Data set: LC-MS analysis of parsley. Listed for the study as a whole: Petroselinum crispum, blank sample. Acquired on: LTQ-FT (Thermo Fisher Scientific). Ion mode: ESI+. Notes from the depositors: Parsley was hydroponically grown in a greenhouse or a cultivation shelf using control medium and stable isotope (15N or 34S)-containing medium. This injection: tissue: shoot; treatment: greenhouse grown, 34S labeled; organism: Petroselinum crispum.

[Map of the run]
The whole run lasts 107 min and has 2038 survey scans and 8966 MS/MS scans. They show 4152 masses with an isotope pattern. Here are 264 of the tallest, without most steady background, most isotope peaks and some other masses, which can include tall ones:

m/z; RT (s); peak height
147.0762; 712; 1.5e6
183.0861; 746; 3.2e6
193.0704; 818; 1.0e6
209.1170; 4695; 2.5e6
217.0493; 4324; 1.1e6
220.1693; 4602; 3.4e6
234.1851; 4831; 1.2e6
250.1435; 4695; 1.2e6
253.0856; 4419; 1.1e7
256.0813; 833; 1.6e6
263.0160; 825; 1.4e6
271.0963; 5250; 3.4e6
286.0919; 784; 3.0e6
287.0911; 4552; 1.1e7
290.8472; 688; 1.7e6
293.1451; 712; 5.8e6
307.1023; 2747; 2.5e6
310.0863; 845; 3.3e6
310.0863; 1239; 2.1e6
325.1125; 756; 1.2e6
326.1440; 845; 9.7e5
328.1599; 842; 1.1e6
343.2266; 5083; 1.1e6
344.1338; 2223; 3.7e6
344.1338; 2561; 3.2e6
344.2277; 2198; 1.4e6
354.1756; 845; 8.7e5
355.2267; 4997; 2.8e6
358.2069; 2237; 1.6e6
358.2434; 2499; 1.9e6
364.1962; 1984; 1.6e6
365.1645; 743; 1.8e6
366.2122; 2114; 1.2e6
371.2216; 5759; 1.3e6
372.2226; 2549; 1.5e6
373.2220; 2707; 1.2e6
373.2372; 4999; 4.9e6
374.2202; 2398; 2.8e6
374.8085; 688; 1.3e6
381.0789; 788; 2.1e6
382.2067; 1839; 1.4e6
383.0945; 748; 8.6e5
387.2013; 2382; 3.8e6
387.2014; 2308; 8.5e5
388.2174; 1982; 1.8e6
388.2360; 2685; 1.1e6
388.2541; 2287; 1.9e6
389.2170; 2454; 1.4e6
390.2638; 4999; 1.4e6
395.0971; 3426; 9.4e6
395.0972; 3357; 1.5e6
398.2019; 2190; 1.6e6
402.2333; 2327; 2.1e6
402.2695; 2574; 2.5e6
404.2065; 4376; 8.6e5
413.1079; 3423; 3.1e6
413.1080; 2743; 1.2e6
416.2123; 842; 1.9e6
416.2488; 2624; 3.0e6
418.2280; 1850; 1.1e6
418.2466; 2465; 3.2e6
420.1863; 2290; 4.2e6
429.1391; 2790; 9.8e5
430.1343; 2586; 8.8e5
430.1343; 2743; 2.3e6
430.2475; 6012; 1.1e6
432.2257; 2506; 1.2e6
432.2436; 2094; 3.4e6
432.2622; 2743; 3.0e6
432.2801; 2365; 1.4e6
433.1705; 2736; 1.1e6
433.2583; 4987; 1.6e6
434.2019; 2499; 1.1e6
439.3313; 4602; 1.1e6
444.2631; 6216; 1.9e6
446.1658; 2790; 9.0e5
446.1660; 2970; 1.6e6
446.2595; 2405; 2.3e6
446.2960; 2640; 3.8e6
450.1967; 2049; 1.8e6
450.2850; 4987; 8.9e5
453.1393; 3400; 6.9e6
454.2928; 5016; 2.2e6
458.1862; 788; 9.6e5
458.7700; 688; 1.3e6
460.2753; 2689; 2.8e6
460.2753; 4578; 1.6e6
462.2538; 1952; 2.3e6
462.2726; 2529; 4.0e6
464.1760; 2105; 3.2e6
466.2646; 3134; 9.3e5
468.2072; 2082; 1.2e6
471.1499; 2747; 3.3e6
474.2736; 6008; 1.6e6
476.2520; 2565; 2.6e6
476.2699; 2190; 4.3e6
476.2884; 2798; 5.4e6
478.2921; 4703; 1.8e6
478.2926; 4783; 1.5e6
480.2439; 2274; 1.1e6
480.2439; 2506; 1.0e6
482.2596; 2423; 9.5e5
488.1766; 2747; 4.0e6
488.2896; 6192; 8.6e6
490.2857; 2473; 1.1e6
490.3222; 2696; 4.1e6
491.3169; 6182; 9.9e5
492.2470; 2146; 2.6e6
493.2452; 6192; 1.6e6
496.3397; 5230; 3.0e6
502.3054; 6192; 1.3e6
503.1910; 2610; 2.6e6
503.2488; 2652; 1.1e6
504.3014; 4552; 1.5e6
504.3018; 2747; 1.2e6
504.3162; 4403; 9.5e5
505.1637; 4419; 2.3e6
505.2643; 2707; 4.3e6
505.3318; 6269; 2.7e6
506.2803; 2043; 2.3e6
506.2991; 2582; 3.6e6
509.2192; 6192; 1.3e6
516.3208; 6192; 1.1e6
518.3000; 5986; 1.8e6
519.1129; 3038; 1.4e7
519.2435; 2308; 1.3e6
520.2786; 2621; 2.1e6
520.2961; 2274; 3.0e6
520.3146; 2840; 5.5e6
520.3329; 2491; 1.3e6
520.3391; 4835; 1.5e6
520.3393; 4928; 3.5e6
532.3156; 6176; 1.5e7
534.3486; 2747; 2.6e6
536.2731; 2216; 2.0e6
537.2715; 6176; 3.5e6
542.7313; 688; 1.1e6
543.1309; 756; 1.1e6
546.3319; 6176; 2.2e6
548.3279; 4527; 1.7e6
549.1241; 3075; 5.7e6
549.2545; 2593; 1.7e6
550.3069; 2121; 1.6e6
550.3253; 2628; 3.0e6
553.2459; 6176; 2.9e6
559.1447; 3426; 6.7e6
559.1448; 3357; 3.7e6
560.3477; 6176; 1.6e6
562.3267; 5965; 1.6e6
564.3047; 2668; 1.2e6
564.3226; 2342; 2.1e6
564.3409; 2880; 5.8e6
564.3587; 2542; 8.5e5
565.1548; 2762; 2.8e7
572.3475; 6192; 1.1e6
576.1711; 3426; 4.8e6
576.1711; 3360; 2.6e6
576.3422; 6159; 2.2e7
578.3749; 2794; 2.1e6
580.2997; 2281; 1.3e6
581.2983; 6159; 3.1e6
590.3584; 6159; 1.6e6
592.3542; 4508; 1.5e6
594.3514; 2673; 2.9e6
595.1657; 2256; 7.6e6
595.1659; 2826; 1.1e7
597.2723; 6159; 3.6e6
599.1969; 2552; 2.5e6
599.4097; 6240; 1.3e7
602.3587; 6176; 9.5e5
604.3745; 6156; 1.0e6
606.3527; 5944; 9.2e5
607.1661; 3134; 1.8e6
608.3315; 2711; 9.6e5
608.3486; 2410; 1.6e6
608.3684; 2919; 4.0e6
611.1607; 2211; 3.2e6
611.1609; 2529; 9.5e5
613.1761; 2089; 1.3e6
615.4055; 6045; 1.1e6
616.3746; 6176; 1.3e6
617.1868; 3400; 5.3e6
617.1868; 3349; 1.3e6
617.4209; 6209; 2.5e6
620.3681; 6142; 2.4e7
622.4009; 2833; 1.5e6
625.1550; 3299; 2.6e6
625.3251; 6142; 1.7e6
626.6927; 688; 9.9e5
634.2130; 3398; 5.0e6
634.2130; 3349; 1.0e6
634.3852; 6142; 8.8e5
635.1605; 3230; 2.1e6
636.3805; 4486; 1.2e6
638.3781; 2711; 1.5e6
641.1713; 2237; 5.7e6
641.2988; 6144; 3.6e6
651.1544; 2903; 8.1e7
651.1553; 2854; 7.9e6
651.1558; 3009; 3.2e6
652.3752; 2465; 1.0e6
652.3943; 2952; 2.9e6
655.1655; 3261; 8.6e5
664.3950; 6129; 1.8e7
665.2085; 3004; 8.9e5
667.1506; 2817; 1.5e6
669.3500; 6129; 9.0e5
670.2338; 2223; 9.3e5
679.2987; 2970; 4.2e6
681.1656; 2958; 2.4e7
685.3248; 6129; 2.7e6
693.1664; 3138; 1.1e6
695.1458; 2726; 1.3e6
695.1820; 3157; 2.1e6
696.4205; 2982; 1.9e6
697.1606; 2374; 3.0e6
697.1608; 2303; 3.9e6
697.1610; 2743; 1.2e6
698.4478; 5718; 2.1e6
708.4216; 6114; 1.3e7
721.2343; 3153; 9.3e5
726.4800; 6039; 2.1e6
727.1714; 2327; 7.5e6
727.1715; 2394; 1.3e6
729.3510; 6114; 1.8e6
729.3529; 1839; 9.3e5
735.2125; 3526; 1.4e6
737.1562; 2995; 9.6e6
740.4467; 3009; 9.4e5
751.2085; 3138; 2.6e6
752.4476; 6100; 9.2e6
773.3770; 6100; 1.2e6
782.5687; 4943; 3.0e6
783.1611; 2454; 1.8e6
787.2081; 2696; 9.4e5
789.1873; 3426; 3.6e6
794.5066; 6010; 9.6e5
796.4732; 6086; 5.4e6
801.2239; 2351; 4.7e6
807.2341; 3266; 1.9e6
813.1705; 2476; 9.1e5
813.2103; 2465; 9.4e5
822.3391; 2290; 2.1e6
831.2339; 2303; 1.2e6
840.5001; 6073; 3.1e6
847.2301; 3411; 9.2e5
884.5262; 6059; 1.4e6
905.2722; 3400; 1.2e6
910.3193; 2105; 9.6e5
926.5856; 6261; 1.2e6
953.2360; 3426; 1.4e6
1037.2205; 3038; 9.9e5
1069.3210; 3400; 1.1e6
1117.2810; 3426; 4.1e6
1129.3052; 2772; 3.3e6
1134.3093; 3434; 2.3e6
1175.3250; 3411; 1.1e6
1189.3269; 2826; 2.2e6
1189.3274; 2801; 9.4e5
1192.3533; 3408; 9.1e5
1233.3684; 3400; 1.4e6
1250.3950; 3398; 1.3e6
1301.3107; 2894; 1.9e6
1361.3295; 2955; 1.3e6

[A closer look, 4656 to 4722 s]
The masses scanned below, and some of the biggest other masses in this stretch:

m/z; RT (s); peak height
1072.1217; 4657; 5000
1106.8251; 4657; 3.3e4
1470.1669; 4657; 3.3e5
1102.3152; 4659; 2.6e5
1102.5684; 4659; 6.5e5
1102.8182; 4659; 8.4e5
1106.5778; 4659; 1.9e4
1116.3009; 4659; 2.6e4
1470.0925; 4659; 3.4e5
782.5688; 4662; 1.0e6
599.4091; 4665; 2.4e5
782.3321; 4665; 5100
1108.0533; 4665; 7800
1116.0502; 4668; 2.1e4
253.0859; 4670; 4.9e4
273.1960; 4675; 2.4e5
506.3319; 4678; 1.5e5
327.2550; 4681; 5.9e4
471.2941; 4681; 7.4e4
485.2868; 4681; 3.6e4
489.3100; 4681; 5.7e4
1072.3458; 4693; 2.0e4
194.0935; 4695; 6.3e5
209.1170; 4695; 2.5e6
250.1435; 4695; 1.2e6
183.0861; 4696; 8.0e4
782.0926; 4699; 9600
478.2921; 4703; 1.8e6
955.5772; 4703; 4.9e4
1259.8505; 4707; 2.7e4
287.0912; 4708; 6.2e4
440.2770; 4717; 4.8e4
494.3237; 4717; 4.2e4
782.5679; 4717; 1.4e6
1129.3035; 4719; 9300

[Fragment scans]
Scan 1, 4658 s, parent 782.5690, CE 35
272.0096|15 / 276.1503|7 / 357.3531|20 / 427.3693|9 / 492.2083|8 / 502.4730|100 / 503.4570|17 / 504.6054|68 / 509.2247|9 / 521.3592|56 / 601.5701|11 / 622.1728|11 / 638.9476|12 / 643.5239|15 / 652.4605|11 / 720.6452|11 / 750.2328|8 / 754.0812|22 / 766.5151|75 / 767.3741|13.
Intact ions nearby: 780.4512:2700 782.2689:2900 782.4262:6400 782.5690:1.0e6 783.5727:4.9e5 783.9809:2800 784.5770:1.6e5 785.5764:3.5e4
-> Likely the lipid PC 36:4 (C44H80NO8P, [M+H]+).

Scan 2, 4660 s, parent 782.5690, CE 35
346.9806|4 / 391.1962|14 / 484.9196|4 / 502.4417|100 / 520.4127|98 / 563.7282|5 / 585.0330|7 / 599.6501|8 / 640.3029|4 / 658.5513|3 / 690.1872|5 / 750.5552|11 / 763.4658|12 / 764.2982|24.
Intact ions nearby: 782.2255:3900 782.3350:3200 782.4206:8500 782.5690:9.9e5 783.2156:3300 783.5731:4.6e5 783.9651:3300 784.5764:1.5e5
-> Tentative composition C44H81NO8P+. A better scan would help confirm this.

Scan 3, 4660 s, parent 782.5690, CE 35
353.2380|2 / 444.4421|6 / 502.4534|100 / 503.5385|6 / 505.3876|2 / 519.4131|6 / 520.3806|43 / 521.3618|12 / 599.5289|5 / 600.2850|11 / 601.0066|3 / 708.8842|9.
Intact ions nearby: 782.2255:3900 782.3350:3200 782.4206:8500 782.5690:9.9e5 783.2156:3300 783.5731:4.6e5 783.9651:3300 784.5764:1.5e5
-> Likely the lipid PC 36:4 (C44H80NO8P, [M+H]+).
Annotated peaks:
- 521.3618: C27H54O7P+
- 444.4421: C27H58NO3+

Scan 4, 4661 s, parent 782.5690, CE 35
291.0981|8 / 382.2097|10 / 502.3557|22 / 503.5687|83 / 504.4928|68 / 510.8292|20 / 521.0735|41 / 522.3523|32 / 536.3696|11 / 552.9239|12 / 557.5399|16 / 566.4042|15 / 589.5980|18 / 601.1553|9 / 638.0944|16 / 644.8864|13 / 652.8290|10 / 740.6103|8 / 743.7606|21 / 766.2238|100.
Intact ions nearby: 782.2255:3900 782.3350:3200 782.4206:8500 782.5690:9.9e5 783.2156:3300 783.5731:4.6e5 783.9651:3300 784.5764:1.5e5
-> Tentative composition C44H81NO8P+.

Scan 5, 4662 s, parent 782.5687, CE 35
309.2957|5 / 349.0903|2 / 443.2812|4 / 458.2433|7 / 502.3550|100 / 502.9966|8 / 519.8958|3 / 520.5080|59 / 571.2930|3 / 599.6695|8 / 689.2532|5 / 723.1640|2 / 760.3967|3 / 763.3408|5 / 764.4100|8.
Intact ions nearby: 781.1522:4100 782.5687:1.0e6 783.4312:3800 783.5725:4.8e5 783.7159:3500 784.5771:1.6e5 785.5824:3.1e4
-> Tentative composition C44H81NO8P+.
Annotated peaks:
- 520.5080: C34H66NO2+
- 502.3550: C30H48NO5+

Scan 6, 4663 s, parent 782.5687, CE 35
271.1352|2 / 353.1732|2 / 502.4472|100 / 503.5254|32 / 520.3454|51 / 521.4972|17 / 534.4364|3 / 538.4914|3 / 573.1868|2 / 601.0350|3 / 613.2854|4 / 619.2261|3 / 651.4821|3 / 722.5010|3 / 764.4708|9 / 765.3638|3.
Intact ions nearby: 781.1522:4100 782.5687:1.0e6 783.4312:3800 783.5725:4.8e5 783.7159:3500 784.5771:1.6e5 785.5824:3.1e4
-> Likely the lipid PC 36:4 (C44H80NO8P, [M+H]+).
Annotated peaks:
- 521.4972: C37H63N+•
- 502.4472: C29H60NO5+

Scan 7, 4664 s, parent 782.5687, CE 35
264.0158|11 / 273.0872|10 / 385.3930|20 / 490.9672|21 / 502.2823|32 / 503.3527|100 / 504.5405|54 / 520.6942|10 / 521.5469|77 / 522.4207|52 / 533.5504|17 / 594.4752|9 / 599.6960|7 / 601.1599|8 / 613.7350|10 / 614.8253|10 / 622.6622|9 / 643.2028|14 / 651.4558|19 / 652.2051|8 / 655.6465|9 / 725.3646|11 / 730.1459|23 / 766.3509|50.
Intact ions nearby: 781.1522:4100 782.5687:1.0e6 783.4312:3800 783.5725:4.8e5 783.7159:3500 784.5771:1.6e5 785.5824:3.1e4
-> Likely the lipid PC 36:4 (C44H80NO8P, [M+H]+).

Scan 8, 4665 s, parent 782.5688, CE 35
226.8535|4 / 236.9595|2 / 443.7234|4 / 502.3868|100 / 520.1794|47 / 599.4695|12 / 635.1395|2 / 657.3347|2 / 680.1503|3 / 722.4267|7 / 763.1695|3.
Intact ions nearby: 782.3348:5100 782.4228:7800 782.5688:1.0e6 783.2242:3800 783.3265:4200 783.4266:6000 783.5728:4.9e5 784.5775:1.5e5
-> Tentative composition C44H81NO8P+.

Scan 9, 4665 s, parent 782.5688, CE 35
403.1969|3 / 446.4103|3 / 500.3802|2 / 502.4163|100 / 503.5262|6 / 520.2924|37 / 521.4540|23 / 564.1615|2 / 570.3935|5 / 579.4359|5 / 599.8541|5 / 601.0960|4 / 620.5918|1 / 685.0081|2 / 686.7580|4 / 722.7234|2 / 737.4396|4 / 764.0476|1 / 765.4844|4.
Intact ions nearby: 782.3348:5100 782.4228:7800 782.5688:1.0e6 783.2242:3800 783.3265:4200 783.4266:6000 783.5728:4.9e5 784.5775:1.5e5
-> Tentatively the lipid PC 36:4 (C44H80NO8P, [M+H]+). A better scan would help confirm this.
Annotated peaks:
- 570.3935: C31H57NO6P+

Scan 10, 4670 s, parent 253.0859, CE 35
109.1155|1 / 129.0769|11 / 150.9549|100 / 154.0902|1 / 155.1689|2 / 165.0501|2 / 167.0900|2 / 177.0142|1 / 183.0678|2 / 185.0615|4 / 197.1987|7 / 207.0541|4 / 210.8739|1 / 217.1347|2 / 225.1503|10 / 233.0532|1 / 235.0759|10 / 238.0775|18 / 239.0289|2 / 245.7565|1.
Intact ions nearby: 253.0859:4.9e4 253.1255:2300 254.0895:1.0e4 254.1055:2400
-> Tentative composition C16H13O3+. A better scan would help confirm this. Some main peaks are unassigned, so the spectrum may be mixed.

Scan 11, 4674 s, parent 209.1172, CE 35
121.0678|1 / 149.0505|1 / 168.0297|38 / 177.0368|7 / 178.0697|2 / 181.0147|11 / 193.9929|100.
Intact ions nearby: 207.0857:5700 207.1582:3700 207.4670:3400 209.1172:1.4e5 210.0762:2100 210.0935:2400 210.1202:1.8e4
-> Tentative composition C12H17O3+. Some main peaks are unassigned, so the spectrum may be mixed.

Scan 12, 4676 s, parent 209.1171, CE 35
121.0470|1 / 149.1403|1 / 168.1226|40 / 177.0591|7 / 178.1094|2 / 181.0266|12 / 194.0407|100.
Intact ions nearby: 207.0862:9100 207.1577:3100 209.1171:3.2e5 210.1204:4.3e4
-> Tentative composition C12H17O3+. Some main peaks are unassigned, so the spectrum may be mixed.

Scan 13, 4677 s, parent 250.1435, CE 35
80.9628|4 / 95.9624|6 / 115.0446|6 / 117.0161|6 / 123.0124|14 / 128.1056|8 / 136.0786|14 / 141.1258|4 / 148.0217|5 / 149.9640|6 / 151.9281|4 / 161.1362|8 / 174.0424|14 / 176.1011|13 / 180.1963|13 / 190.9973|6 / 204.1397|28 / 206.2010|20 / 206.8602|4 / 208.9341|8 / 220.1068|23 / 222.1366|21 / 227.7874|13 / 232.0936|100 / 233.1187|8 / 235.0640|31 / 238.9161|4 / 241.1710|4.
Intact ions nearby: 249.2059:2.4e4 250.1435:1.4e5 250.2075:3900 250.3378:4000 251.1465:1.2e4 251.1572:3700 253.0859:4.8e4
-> Tentative composition C14H20NO3+. A better scan would help confirm this. Some main peaks are unassigned, so the spectrum may be mixed.

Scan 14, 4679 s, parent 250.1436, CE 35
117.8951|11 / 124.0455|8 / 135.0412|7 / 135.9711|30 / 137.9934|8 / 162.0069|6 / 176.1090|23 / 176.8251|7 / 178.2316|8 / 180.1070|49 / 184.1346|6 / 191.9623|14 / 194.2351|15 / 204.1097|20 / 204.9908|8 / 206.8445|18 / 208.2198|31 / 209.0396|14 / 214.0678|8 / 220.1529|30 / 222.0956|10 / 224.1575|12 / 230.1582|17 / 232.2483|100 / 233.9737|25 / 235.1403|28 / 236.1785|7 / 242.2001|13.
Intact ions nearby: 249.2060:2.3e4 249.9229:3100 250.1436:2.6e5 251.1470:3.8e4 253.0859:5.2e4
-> Tentative composition C14H20NO3+. Some main peaks are unassigned, so the spectrum may be mixed.

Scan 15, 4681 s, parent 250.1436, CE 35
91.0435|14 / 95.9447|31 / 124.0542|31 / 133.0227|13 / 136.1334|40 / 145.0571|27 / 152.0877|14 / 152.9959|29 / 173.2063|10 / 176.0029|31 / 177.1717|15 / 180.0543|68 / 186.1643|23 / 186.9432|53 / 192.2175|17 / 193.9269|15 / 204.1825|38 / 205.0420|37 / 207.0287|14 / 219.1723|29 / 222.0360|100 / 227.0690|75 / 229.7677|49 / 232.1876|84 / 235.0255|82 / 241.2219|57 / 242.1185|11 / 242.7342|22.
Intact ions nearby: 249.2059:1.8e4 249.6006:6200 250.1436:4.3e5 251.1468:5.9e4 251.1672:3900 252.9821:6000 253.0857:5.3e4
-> Tentative composition C14H20NO3+. Some main peaks are unassigned, so the spectrum may be mixed.

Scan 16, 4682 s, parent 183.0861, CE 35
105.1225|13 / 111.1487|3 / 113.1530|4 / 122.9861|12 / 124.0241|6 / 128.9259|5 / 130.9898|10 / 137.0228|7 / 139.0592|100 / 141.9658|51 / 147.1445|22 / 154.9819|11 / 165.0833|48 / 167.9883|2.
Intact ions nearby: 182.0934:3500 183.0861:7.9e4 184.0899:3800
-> Tentative composition C6H15O6+. Some main peaks are unassigned, so the spectrum may be mixed.

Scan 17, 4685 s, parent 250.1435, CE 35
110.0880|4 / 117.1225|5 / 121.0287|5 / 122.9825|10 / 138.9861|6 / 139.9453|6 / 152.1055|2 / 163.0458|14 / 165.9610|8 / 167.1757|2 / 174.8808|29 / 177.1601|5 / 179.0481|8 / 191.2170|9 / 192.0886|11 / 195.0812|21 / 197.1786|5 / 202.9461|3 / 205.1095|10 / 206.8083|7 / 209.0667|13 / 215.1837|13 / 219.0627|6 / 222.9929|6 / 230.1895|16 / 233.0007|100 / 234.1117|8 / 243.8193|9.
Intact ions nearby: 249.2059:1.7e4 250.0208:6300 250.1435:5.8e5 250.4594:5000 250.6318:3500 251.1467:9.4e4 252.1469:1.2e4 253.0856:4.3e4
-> Tentative composition C14H20NO3+. Some main peaks are unassigned, so the spectrum may be mixed.

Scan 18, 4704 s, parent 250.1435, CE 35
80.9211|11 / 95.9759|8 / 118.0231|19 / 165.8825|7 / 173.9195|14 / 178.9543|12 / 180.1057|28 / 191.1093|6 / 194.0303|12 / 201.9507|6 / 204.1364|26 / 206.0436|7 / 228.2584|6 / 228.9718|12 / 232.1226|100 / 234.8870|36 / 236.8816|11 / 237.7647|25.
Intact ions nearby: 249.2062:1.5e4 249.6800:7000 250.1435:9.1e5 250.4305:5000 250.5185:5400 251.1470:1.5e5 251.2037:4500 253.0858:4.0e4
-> Tentative composition C14H20NO3+. A better scan would help confirm this. Some main peaks are unassigned, so the spectrum may be mixed.

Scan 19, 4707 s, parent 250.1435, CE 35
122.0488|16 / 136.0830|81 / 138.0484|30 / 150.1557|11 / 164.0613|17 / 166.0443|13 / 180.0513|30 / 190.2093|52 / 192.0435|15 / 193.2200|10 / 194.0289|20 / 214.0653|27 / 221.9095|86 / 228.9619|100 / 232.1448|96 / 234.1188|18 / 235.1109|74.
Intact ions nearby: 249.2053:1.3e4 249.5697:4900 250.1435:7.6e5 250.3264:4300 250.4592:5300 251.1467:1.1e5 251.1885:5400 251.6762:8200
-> Tentative composition C14H20NO3+. A better scan would help confirm this. Some main peaks are unassigned, so the spectrum may be mixed.

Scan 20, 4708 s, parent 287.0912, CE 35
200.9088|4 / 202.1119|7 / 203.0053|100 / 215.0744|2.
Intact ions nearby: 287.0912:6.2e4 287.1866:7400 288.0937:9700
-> Tentative composition C16H15O5+. A better scan would help confirm this. Some main peaks are unassigned, so the spectrum may be mixed.

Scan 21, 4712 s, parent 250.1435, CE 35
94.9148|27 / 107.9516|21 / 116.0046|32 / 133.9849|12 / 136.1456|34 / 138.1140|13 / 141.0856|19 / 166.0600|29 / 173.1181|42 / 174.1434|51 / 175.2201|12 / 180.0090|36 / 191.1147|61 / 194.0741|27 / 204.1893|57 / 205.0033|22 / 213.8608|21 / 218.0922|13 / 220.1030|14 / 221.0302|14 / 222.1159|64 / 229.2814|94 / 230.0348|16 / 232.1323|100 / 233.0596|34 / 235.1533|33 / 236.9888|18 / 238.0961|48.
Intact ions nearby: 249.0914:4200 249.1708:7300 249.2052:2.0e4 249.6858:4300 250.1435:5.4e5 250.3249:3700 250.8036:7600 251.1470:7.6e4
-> Tentative composition C14H20NO3+. Some main peaks are unassigned, so the spectrum may be mixed.

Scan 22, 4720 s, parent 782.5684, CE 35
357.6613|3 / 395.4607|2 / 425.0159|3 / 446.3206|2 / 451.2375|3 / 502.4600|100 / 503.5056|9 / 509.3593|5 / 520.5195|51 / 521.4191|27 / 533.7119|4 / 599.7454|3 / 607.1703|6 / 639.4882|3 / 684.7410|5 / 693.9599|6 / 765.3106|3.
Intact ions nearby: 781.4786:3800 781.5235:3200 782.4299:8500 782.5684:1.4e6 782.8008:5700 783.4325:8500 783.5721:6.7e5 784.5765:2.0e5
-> Tentative composition C44H81NO8P+.
Annotated peaks:
- 521.4191: C32H57O5+
- 509.3593: C26H54O7P+

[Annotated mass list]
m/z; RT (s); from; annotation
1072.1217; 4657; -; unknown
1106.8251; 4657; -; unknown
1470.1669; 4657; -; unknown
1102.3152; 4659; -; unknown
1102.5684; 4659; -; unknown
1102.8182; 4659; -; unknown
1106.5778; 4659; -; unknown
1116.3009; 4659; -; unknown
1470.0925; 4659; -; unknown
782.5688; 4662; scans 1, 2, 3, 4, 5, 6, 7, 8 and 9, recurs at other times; likely PC 36:4, C44H80NO8P [M+H]+ (perhaps background, or a peak's tail)
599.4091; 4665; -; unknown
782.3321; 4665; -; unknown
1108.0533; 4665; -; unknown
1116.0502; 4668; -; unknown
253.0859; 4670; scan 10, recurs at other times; tentatively C16H13O3+ (the spectrum may be mixed) (perhaps background, or a peak's tail)
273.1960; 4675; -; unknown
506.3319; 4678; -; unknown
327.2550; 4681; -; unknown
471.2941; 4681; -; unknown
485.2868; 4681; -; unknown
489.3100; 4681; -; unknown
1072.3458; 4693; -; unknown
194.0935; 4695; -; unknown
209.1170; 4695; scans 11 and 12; tentatively C12H17O3+ (the spectrum may be mixed)
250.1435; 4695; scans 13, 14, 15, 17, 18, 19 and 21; tentatively C14H20NO3+ (the spectrum may be mixed)
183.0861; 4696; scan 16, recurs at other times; tentatively C6H15O6+ (the spectrum may be mixed) (perhaps background, or a peak's tail)
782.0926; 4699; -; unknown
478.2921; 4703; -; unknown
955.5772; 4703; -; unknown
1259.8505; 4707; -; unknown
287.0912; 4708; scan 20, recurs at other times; tentatively C16H15O5+ (the spectrum may be mixed) (perhaps background, or a peak's tail)
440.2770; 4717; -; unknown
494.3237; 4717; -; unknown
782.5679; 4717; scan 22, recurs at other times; tentatively C44H81NO8P+ (perhaps background, or a peak's tail)
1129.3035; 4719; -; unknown